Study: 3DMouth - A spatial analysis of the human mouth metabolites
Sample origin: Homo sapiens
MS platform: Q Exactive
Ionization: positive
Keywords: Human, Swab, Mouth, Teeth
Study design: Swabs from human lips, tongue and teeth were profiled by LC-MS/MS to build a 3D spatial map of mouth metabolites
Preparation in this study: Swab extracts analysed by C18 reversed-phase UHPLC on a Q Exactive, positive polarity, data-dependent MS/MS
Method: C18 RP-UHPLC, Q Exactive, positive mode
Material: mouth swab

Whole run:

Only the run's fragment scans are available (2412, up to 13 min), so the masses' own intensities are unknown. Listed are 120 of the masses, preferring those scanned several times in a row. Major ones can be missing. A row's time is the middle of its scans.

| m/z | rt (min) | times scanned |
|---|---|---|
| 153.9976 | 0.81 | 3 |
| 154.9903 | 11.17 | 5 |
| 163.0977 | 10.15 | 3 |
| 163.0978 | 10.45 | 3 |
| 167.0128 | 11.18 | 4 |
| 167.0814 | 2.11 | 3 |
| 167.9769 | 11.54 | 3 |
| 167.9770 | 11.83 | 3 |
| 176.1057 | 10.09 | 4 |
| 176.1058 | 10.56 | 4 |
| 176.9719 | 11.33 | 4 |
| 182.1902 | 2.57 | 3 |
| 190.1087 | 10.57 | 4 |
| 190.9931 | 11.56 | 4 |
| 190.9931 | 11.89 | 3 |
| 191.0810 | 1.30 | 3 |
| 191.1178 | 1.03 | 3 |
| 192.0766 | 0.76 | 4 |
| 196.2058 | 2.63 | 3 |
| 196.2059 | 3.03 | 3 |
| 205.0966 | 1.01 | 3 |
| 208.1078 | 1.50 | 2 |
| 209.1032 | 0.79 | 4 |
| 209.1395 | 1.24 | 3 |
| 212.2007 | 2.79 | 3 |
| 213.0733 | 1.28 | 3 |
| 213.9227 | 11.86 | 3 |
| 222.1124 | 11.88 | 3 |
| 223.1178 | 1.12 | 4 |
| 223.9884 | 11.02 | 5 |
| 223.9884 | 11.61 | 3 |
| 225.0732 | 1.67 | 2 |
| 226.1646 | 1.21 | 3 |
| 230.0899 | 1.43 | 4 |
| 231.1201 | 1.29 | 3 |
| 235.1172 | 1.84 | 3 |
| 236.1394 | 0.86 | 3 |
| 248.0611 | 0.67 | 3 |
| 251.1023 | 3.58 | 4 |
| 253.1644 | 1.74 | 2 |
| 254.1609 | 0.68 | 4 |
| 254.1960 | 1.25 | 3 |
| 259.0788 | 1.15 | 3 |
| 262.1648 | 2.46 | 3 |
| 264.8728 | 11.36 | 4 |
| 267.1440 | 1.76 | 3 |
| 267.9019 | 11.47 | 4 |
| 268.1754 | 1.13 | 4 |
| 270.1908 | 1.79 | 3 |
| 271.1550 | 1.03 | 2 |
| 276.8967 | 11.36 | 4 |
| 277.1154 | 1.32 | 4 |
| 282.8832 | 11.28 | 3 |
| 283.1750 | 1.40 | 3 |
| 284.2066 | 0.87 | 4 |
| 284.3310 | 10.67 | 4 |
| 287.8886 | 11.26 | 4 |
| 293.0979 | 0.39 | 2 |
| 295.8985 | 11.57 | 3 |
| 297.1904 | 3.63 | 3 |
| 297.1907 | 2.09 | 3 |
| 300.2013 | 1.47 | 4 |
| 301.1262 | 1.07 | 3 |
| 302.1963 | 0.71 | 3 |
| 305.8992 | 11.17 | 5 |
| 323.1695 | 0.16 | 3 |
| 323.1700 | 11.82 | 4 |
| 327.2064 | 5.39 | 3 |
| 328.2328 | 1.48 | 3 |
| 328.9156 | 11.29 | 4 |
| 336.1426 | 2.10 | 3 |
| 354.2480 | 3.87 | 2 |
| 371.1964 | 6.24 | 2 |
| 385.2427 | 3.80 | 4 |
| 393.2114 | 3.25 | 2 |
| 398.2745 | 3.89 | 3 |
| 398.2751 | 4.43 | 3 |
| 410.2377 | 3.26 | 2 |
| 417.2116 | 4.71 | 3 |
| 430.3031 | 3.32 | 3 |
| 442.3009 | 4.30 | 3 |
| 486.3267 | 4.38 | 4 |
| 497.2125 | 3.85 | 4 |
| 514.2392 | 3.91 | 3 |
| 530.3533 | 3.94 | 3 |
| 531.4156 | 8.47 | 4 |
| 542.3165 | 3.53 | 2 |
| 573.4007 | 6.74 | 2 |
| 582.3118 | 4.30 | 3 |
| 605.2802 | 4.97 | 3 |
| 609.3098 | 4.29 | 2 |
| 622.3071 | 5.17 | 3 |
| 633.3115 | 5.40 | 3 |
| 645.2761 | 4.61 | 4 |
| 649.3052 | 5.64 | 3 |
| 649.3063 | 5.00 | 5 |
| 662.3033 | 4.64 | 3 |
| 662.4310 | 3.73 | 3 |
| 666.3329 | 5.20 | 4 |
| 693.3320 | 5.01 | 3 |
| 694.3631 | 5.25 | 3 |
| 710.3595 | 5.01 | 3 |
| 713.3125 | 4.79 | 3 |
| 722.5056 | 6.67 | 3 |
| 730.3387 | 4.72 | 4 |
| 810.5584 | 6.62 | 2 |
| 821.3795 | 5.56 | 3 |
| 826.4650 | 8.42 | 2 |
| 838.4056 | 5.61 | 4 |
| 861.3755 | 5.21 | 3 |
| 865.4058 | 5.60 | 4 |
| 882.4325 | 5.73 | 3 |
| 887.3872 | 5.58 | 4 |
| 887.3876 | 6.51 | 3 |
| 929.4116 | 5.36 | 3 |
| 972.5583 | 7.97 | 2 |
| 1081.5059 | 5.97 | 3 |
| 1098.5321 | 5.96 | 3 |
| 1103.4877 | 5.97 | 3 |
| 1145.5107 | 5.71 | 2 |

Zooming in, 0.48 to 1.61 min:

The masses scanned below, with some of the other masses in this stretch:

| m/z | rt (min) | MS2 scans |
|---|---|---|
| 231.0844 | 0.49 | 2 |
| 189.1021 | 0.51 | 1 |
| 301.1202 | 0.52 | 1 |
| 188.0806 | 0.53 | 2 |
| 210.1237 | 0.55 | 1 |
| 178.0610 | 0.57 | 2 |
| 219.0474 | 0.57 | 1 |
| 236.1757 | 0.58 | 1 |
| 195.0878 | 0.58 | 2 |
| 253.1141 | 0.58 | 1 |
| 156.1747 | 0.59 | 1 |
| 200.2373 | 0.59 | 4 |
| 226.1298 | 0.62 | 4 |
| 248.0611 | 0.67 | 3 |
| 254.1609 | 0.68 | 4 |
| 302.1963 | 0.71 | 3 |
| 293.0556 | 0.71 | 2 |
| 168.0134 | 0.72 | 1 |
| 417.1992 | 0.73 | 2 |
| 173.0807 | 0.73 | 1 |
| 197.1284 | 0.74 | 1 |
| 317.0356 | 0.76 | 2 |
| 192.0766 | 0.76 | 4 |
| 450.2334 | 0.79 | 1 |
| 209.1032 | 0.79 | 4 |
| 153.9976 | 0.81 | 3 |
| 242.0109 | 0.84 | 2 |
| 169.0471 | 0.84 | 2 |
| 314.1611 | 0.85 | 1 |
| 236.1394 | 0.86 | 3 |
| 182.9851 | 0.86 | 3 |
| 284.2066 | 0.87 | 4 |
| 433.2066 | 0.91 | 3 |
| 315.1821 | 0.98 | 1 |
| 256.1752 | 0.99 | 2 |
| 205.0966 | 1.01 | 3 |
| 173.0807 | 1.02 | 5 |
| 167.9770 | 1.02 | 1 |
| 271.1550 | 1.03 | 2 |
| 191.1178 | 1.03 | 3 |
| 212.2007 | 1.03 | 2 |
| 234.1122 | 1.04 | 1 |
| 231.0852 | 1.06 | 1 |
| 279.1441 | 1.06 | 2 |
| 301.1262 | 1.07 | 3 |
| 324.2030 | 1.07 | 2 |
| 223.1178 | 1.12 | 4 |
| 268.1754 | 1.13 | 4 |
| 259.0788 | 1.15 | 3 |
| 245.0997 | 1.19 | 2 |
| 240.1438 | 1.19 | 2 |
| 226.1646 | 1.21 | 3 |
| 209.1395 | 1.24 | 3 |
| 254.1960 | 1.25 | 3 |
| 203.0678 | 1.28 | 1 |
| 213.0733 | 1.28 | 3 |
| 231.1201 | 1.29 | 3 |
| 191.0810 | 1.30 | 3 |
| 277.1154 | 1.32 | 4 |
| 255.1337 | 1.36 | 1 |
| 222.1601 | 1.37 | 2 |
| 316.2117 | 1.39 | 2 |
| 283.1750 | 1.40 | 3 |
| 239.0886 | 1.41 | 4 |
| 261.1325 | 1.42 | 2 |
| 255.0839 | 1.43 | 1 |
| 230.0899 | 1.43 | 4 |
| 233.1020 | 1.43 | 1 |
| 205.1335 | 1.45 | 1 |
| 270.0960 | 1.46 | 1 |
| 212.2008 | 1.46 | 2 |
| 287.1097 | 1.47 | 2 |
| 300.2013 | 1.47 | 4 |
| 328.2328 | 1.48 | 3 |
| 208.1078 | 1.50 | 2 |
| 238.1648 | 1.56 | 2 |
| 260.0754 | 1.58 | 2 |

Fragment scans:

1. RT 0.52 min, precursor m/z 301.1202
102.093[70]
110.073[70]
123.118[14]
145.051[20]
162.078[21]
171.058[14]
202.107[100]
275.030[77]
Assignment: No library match. Formula: undetermined. Fragments with one fitting formula: 123.118 C9H15+, 102.093 C5H12NO+.

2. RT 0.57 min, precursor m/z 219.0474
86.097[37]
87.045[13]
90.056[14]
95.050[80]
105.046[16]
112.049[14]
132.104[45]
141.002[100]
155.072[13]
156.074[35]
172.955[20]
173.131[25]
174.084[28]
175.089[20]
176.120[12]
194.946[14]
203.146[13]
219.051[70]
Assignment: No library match. Formula: undetermined. Fragments with one fitting formula: 87.045 C4H7O2+.

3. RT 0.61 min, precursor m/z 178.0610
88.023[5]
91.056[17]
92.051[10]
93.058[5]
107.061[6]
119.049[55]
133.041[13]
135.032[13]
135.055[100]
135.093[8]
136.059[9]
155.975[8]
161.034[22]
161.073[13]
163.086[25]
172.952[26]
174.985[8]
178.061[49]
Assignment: Composition C8H8N3O2+; not identified further. Estimated probability 0.97.
Fragment ions: 91.056 C7H7+ (CHN3O2 lost); 92.051 C6H6N+ (C2H2N2O2 lost); 107.061 C6H7N2+ (C2HNO2 lost); 133.041 C7H5N2O+ (CH3NO lost); 135.055 C7H7N2O+ (HNCO lost); 161.034 C8H5N2O2+ (NH3 lost); 178.061 C8H8N3O2+ (precursor)

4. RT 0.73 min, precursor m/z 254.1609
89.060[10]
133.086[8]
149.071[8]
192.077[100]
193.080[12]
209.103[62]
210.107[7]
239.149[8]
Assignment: Best ion formula, uncertain: C10H24NO6+. This spectrum alone may not be enough to confirm it. Much of the strong signal is not assigned to this ion.

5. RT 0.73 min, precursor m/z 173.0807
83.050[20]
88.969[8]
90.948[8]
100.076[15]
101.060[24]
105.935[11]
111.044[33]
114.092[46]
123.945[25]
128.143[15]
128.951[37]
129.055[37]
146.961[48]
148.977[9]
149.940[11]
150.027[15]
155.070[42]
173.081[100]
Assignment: Composition C8H13O4+; not identified further. This scan alone may not settle the call.

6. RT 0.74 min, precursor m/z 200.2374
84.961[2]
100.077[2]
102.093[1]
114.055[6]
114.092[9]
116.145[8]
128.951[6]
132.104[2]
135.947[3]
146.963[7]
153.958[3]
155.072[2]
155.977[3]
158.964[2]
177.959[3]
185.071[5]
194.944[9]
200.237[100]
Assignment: Best ion formula, uncertain: C13H30N+.

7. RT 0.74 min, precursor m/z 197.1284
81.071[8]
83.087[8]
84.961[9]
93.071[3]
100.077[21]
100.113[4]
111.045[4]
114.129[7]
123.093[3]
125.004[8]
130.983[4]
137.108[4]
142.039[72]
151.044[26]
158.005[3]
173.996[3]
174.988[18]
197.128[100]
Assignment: Composition C10H17N2O2+; not identified further. This scan alone may not settle the call.

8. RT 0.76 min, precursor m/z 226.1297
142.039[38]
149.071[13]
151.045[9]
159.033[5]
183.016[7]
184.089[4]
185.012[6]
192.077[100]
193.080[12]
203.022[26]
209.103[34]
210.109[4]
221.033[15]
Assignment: Best ion formula, uncertain: C9H16N5O2+. Much of the strong signal is not assigned to this ion.

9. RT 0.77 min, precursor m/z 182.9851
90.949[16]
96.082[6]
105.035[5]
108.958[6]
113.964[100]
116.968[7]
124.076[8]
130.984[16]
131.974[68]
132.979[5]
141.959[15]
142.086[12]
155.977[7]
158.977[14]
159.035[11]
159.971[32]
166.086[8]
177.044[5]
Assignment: Likely inorganic or metal-containing ion. This scan alone may not settle the call. Estimated probability 0.78.

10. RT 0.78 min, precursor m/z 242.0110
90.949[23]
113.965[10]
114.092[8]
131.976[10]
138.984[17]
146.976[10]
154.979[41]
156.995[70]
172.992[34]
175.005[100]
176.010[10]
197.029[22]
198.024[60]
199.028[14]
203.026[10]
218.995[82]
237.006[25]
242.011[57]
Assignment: Likely iron adduct ion: FeC8H12NO4+. Estimated probability 0.91.

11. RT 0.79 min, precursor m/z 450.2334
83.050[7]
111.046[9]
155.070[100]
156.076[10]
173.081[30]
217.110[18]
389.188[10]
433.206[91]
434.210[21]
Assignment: [M+NH4]+ of C20H32O10, probably 1,4,7,14,17,20-hexaoxacyclohexacosane-8,13,21,26-tetrone, O=C1CCCCC(=O)OCCOCCOC(=O)CCCCC(=O)OCCOCCO1. Estimated probability 0.73. Class: Carboxylic acids and derivatives.
Ranked candidates for C20H32O10 [M+NH4]+: 1,4,7,14,17,20-hexaoxacyclohexacosane-8,13,21,26-tetrone, O=C1CCCCC(=O)OCCOCCOC(=O)CCCCC(=O)OCCOCCO1 (73%); other (27%)
Fragment ions: 83.050 C5H7O+; 111.046 C6H7O2+; 173.081 C8H13O4+; 433.206 C20H33O10+ (NH3 lost)

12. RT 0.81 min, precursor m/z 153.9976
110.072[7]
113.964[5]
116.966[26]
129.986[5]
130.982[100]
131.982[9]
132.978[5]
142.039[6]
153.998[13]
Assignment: Likely inorganic or metal-containing ion. Estimated probability 0.80.

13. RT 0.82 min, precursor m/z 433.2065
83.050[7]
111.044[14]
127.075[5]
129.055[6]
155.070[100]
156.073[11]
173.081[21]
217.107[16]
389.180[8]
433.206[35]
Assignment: Tentatively 1,4,7,14,17,20-hexaoxacyclohexacosane-8,13,21,26-tetrone, O=C1CCCCC(=O)OCCOCCOC(=O)CCCCC(=O)OCCOCCO1 (C20H32O10, [M+H]+). Estimated probability 0.67. Class: Carboxylic acids and derivatives.
Ranked candidates for C20H32O10 [M+H]+: 1,4,7,14,17,20-hexaoxacyclohexacosane-8,13,21,26-tetrone, O=C1CCCCC(=O)OCCOCCOC(=O)CCCCC(=O)OCCOCCO1 (67%); other (33%)
Fragment ions: 83.050 C5H7O+; 111.044 C6H7O2+; 127.075 C7H11O2+; 129.055 C6H9O3+; 173.081 C8H13O4+; 217.107 C10H17O5+; 389.180 C18H29O9+ (C2H4O lost); 433.206 C20H33O10+ (precursor)

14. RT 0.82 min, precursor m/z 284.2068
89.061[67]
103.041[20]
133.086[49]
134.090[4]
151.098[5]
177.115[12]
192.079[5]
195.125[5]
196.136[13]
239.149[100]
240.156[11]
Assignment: Tentatively 3,6,9,12,15-Pentaoxaheptadecan-1-ol, CCOCCOCCOCCOCCOCCO (C12H26O6, [M+NH4]+). Estimated probability 0.53. Class: Organooxygen compounds.
Ranked candidates for C12H26O6 [M+NH4]+: 3,6,9,12,15-Pentaoxaheptadecan-1-ol, CCOCCOCCOCCOCCOCCO (53%); other (47%)
Fragment ions: 89.061 C4H9O2+; 103.041 C4H7O3+; 151.098 C6H15O4+; 195.125 C8H19O5+ (C4H11NO lost); 239.149 C10H23O6+ (C2H7N lost)

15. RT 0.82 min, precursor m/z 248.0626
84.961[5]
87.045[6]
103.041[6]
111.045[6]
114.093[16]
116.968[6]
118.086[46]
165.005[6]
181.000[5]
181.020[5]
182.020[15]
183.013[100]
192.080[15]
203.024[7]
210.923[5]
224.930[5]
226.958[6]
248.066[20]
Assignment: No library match. Formula: undetermined.

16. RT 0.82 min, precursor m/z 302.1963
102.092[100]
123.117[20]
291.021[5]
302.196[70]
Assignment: Tentatively CC1(C)CC(OC(=O)CCC(=O)O)CC(C)(C)N1CCO (C15H27NO5, [M+H]+). Estimated probability 0.65.
Ranked candidates for C15H27NO5 [M+H]+: CC1(C)CC(OC(=O)CCC(=O)O)CC(C)(C)N1CCO (65%); CC1(C)CC(O)CC(C)(C)N1CCOC(=O)CCC(=O)O (5%); CCON1C(C)(C)CC(OC(=O)CCC(=O)O)CC1(C)C (4%); CC(O)N1C(C)(C)CC(OC(=O)CCC(=O)O)CC1(C)C (3%); other (23%)
Fragment ions: 102.092 C5H12NO+; 123.117 C9H15+; 302.196 C15H28NO5+ (precursor)

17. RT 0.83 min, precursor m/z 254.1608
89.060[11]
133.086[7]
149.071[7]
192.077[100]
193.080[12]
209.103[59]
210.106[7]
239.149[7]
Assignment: Best ion formula, uncertain: C10H24NO6+. This spectrum alone may not be enough to confirm it. Much of the strong signal is not assigned to this ion.

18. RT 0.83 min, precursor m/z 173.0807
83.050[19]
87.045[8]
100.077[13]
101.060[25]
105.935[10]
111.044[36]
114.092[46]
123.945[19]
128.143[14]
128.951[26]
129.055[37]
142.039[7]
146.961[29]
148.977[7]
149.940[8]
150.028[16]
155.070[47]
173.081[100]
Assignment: Best ion formula, uncertain: C8H13O4+. May be an in-source fragment.

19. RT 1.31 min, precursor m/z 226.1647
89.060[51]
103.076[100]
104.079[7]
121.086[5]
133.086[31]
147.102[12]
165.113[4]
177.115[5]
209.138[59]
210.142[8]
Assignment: [M+NH4]+ of C9H20O5, probably COCCOCCOCCOCCO. Estimated probability 0.81. Class: Organooxygen compounds.
Ranked candidates for C9H20O5 [M+NH4]+: COCCOCCOCCOCCO (81%); other (19%)
Fragment ions: 89.060 C4H9O2+; 103.076 C5H11O2+; 121.086 C5H13O3+; 147.102 C7H15O3+; 165.113 C7H17O4+ (C2H7NO lost); 209.138 C9H21O5+ (NH3 lost)

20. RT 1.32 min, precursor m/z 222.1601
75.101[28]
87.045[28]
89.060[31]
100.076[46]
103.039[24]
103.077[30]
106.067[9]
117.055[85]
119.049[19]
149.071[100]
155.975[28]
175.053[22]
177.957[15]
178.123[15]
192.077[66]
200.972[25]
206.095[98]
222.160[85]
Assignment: C12H20N3O+; most likely C12H19N3O as [M+H]+. No structure assigned. Much of the strong signal is not assigned to this ion.

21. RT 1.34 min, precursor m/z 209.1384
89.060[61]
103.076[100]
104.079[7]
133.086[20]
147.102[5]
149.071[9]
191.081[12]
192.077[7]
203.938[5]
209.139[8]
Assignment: Appears at about the same time as scan 19, and together they fit one molecule, C9H20O5, as [M+NH4]+ there and [M+H]+ here. [M+H]+ of C9H20O5, probably COCCOCCOCCOCCO. Estimated probability 0.74. Class: Organooxygen compounds.
Ranked candidates for C9H20O5 [M+H]+: COCCOCCOCCOCCO (74%); other (26%)
Fragment ions: 89.060 C4H9O2+; 103.076 C5H11O2+; 147.102 C7H15O3+ (C2H6O2 lost); 209.139 C9H21O5+ (precursor)

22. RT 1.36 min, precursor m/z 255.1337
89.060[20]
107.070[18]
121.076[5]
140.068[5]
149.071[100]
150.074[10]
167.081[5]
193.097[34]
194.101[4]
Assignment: Tentatively Cc1ccc(NC(=O)OCCOCCO)cc1N or a related isomer (C12H18N2O4, [M+H]+). Estimated probability 0.51. Class: Benzene and substituted derivatives.
Ranked candidates for C12H18N2O4 [M+H]+: Cc1ccc(NC(=O)OCCOCCO)cc1N (39%); Cc1ccc(N)cc1NC(=O)OCCOCCO (21%); Cc1c(N)cccc1NC(=O)OCCOCCO (15%); other (25%)
Fragment ions: 89.060 C4H9O2+; 107.070 C4H11O3+; 121.076 C7H9N2+; 149.071 C8H9N2O+; 167.081 C8H11N2O2+ (C4H8O2 lost); 193.097 C10H13N2O2+ (C2H6O2 lost)

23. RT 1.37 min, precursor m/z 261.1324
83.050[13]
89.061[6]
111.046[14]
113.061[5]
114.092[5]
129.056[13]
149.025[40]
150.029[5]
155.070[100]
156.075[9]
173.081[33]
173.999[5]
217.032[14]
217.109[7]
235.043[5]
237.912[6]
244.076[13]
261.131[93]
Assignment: Likely magnesium adduct ion: MgC12H19N3O2+. Estimated probability 0.65.

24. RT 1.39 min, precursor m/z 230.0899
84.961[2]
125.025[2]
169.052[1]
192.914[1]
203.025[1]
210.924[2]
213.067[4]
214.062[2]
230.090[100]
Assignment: Composition C10H13N3NaO2+; not identified further. Another ion of the same compound would help confirm this.

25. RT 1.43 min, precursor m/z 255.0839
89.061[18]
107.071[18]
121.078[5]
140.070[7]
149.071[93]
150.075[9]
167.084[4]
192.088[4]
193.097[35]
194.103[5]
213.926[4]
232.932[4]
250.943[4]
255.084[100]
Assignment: Best ion formula, uncertain: C10H16NaO6+. Another ion of the same compound would help confirm this.

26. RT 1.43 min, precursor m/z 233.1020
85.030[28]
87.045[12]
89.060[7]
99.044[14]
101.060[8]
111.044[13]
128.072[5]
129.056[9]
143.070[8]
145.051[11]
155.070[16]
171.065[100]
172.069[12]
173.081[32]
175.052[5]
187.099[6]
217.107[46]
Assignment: Best ion formula, uncertain: C10H17O6+. Estimated probability 0.77.
Fragment ions: 85.030 C4H5O2+; 87.045 C4H7O2+; 89.060 C4H9O2+; 99.044 C5H7O2+; 101.060 C5H9O2+; 111.044 C6H7O2+; 129.056 C6H9O3+; 143.070 C7H11O3+ (C3H6O3 lost); 171.065 C8H11O4+ (C2H6O2 lost); 173.081 C8H13O4+ (C2H4O2 lost)

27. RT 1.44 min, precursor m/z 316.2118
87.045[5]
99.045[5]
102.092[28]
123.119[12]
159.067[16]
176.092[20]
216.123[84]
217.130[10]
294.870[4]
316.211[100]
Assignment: Tentatively COC(=O)CCC(=O)OCCN1C(C)(C)CC(O)CC1(C)C (C16H29NO5, [M+H]+). Estimated probability 0.63.
Ranked candidates for C16H29NO5 [M+H]+: COC(=O)CCC(=O)OCCN1C(C)(C)CC(O)CC1(C)C (63%); C=C(CC(=O)OC)OOCCN1C(C)(C)CC(O)CC1(C)C (6%); COC(=O)CCC(=O)OCCN1C(C)(C)CCC(O)C1(C)C (3%); other (28%)
Fragment ions: 87.045 C4H7O2+; 99.045 C5H7O2+; 102.092 C5H12NO+; 176.092 C7H14NO4+; 216.123 C10H18NO4+; 316.211 C16H30NO5+ (precursor)

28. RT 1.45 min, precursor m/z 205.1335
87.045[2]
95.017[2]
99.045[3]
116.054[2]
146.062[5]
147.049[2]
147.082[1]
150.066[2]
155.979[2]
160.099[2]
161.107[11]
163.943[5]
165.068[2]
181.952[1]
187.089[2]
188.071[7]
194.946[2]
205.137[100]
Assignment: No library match. Formula: undetermined.

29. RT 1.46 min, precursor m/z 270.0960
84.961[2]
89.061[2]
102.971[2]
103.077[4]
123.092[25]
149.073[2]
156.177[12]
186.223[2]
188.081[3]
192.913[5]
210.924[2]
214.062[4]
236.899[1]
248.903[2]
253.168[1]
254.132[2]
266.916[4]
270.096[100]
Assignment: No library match. Formula: undetermined. Fragments with one fitting formula: 123.092 C7H11N2+, 103.077 C5H11O2+, 89.061 C4H9O2+.

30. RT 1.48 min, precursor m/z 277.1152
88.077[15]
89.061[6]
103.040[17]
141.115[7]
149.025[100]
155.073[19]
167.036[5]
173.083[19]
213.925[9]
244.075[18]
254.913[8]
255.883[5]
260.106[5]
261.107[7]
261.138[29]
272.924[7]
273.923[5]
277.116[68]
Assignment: Elutes with scan 22, and the two masses fit one molecule, C12H18N2O4, as [M+H]+ there and [M+Na]+ here. The ion is then C12H18N2NaO4+.

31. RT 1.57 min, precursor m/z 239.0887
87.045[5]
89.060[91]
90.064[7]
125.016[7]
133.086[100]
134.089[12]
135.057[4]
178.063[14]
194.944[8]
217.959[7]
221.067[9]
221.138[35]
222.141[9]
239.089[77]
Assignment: Tentatively Lactone G (AA-DEG), O=C1CCCCC(=O)OCCOCCO1 (C10H16O5, [M+Na]+). Another ion of the same compound would help confirm this. Estimated probability 0.58.
Fragment ions: 87.045 C4H7O2+; 89.060 C4H9O2+; 239.089 C10H16NaO5+ (precursor)

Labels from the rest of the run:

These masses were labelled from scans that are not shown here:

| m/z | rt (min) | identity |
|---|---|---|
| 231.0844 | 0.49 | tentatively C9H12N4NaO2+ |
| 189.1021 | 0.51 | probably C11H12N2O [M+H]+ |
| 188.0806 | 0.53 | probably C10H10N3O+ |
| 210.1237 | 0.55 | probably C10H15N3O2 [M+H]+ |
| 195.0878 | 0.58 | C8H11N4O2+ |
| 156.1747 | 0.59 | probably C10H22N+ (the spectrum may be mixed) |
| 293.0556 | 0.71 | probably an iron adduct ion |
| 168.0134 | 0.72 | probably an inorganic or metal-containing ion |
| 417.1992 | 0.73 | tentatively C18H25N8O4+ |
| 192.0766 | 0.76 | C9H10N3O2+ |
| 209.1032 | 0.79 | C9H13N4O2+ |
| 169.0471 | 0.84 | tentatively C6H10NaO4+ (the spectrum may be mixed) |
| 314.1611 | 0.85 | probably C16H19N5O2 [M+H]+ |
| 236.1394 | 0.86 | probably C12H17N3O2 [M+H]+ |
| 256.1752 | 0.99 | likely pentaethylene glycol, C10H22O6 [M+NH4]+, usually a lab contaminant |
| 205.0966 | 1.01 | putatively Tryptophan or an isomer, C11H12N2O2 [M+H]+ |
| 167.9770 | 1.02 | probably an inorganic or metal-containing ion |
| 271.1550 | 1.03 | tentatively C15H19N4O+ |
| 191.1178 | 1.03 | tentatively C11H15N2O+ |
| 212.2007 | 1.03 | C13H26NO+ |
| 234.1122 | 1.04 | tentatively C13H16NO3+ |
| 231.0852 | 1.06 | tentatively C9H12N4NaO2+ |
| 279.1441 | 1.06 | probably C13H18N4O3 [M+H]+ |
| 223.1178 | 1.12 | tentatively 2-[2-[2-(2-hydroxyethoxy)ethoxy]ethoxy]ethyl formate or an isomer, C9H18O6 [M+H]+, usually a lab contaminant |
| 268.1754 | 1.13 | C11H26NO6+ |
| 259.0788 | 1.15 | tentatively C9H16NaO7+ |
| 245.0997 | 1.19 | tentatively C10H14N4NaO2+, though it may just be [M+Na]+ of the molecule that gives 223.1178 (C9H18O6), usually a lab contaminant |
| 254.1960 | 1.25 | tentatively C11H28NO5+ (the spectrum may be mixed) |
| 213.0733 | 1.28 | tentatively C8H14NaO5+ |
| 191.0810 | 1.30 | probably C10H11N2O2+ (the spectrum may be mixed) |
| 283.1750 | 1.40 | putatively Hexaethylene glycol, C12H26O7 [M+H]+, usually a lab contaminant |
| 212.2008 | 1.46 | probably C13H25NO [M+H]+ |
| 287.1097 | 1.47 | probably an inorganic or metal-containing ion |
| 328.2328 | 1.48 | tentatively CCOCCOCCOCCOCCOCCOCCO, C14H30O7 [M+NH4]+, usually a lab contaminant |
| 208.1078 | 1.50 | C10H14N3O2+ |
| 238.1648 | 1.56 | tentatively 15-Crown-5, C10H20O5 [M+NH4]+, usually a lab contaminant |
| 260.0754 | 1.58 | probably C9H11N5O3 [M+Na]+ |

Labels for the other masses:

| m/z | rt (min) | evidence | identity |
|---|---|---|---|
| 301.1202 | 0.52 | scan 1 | not assigned |
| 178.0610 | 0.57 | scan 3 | C8H8N3O2+ |
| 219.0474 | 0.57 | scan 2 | not assigned |
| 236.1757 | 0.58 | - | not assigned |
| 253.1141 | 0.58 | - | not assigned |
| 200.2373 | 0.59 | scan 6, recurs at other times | tentatively C13H30N+ (perhaps background, or a peak's tail) |
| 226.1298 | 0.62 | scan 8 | tentatively C9H16N5O2+ (the spectrum may be mixed) |
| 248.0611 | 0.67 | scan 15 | not assigned |
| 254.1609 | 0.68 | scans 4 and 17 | tentatively C10H24NO6+ (the spectrum may be mixed) |
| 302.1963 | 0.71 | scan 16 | tentatively CC1(C)CC(OC(=O)CCC(=O)O)CC(C)(C)N1CCO, C15H27NO5 [M+H]+, usually a lab contaminant |
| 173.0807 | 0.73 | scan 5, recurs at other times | probably C8H13O4+ (perhaps background, or a peak's tail) |
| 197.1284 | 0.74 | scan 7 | probably C10H17N2O2+ |
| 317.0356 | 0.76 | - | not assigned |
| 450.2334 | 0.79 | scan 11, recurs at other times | likely 1,4,7,14,17,20-hexaoxacyclohexacosane-8,13,21,26-tetrone, C20H32O10 [M+NH4]+, usually a lab contaminant (perhaps background, or a peak's tail) |
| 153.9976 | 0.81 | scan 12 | probably an inorganic or metal-containing ion |
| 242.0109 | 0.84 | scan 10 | probably an iron adduct ion |
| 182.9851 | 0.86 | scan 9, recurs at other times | probably an inorganic or metal-containing ion (perhaps background, or a peak's tail) |
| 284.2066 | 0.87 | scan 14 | tentatively 3,6,9,12,15-Pentaoxaheptadecan-1-ol, C12H26O6 [M+NH4]+, usually a lab contaminant |
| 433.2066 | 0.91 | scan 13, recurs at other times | tentatively 1,4,7,14,17,20-hexaoxacyclohexacosane-8,13,21,26-tetrone, C20H32O10 [M+H]+, usually a lab contaminant (perhaps background, or a peak's tail) |
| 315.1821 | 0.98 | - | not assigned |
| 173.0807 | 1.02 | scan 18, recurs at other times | tentatively C8H13O4+ (perhaps background, or a peak's tail) |
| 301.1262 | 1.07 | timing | probably [M+Na]+ of the molecule that gives 279.1441 (C13H18N4O3) |
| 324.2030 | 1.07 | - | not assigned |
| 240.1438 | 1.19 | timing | probably [M+NH4]+ of the molecule that gives 223.1178 (C9H18O6), usually a lab contaminant |
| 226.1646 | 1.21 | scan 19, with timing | probably [M+NH4]+ of the molecule that gives 209.1395 (likely COCCOCCOCCOCCO), usually a lab contaminant |
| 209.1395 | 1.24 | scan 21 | likely COCCOCCOCCOCCO, C9H20O5 [M+H]+, usually a lab contaminant |
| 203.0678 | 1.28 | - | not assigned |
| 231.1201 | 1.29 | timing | probably [M+Na]+ of the molecule that gives 209.1395 (likely COCCOCCOCCOCCO), usually a lab contaminant |
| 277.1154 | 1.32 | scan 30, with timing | probably [M+Na]+ of the molecule that gives 255.1337 (tentatively Cc1ccc(NC(=O)OCCOCCO)cc1N or an isomer) |
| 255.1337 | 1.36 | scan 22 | tentatively Cc1ccc(NC(=O)OCCOCCO)cc1N or an isomer, C12H18N2O4 [M+H]+ |
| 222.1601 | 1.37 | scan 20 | probably C12H19N3O [M+H]+ (the spectrum may be mixed) |
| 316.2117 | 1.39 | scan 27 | tentatively COC(=O)CCC(=O)OCCN1C(C)(C)CC(O)CC1(C)C, C16H29NO5 [M+H]+, usually a lab contaminant |
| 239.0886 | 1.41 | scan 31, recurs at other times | tentatively Lactone G (AA-DEG), C10H16O5 [M+Na]+, usually a lab contaminant (perhaps background, or a peak's tail) |
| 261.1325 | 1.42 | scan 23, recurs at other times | probably a magnesium adduct ion (perhaps background, or a peak's tail) |
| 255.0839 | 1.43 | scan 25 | tentatively C10H16NaO6+ |
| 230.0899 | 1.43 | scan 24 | probably C10H13N3NaO2+ |
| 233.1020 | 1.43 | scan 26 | tentatively C10H17O6+ |
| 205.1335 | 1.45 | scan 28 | not assigned |
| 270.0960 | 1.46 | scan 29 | not assigned |
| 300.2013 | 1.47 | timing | probably [M+NH4]+ of the molecule that gives 283.1750 (putatively Hexaethylene glycol), usually a lab contaminant |

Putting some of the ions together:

- At 1.06 min, 2 masses probably come from one molecule, C13H18N4O3: 279.1441 [M+H]+ and 301.1262 [M+Na]+.
- At 1.12 min, 2 masses probably come from one molecule, tentatively 2-[2-[2-(2-hydroxyethoxy)ethoxy]ethoxy]ethyl formate or an isomer (C9H18O6), usually a lab contaminant: 223.1178 [M+H]+ and 240.1438 [M+NH4]+.
- At 1.24 min, 3 masses probably come from one molecule, likely COCCOCCOCCOCCO (C9H20O5), usually a lab contaminant: 209.1395 [M+H]+, 231.1201 [M+Na]+ and 226.1646 [M+NH4]+.
- At 1.36 min, 2 masses probably come from one molecule, tentatively Cc1ccc(NC(=O)OCCOCCO)cc1N or an isomer (C12H18N2O4): 255.1337 [M+H]+ and 277.1154 [M+Na]+.
- At 1.40 min, 2 masses probably come from one molecule, putatively Hexaethylene glycol (C12H26O7), usually a lab contaminant: 283.1750 [M+H]+ and 300.2013 [M+NH4]+.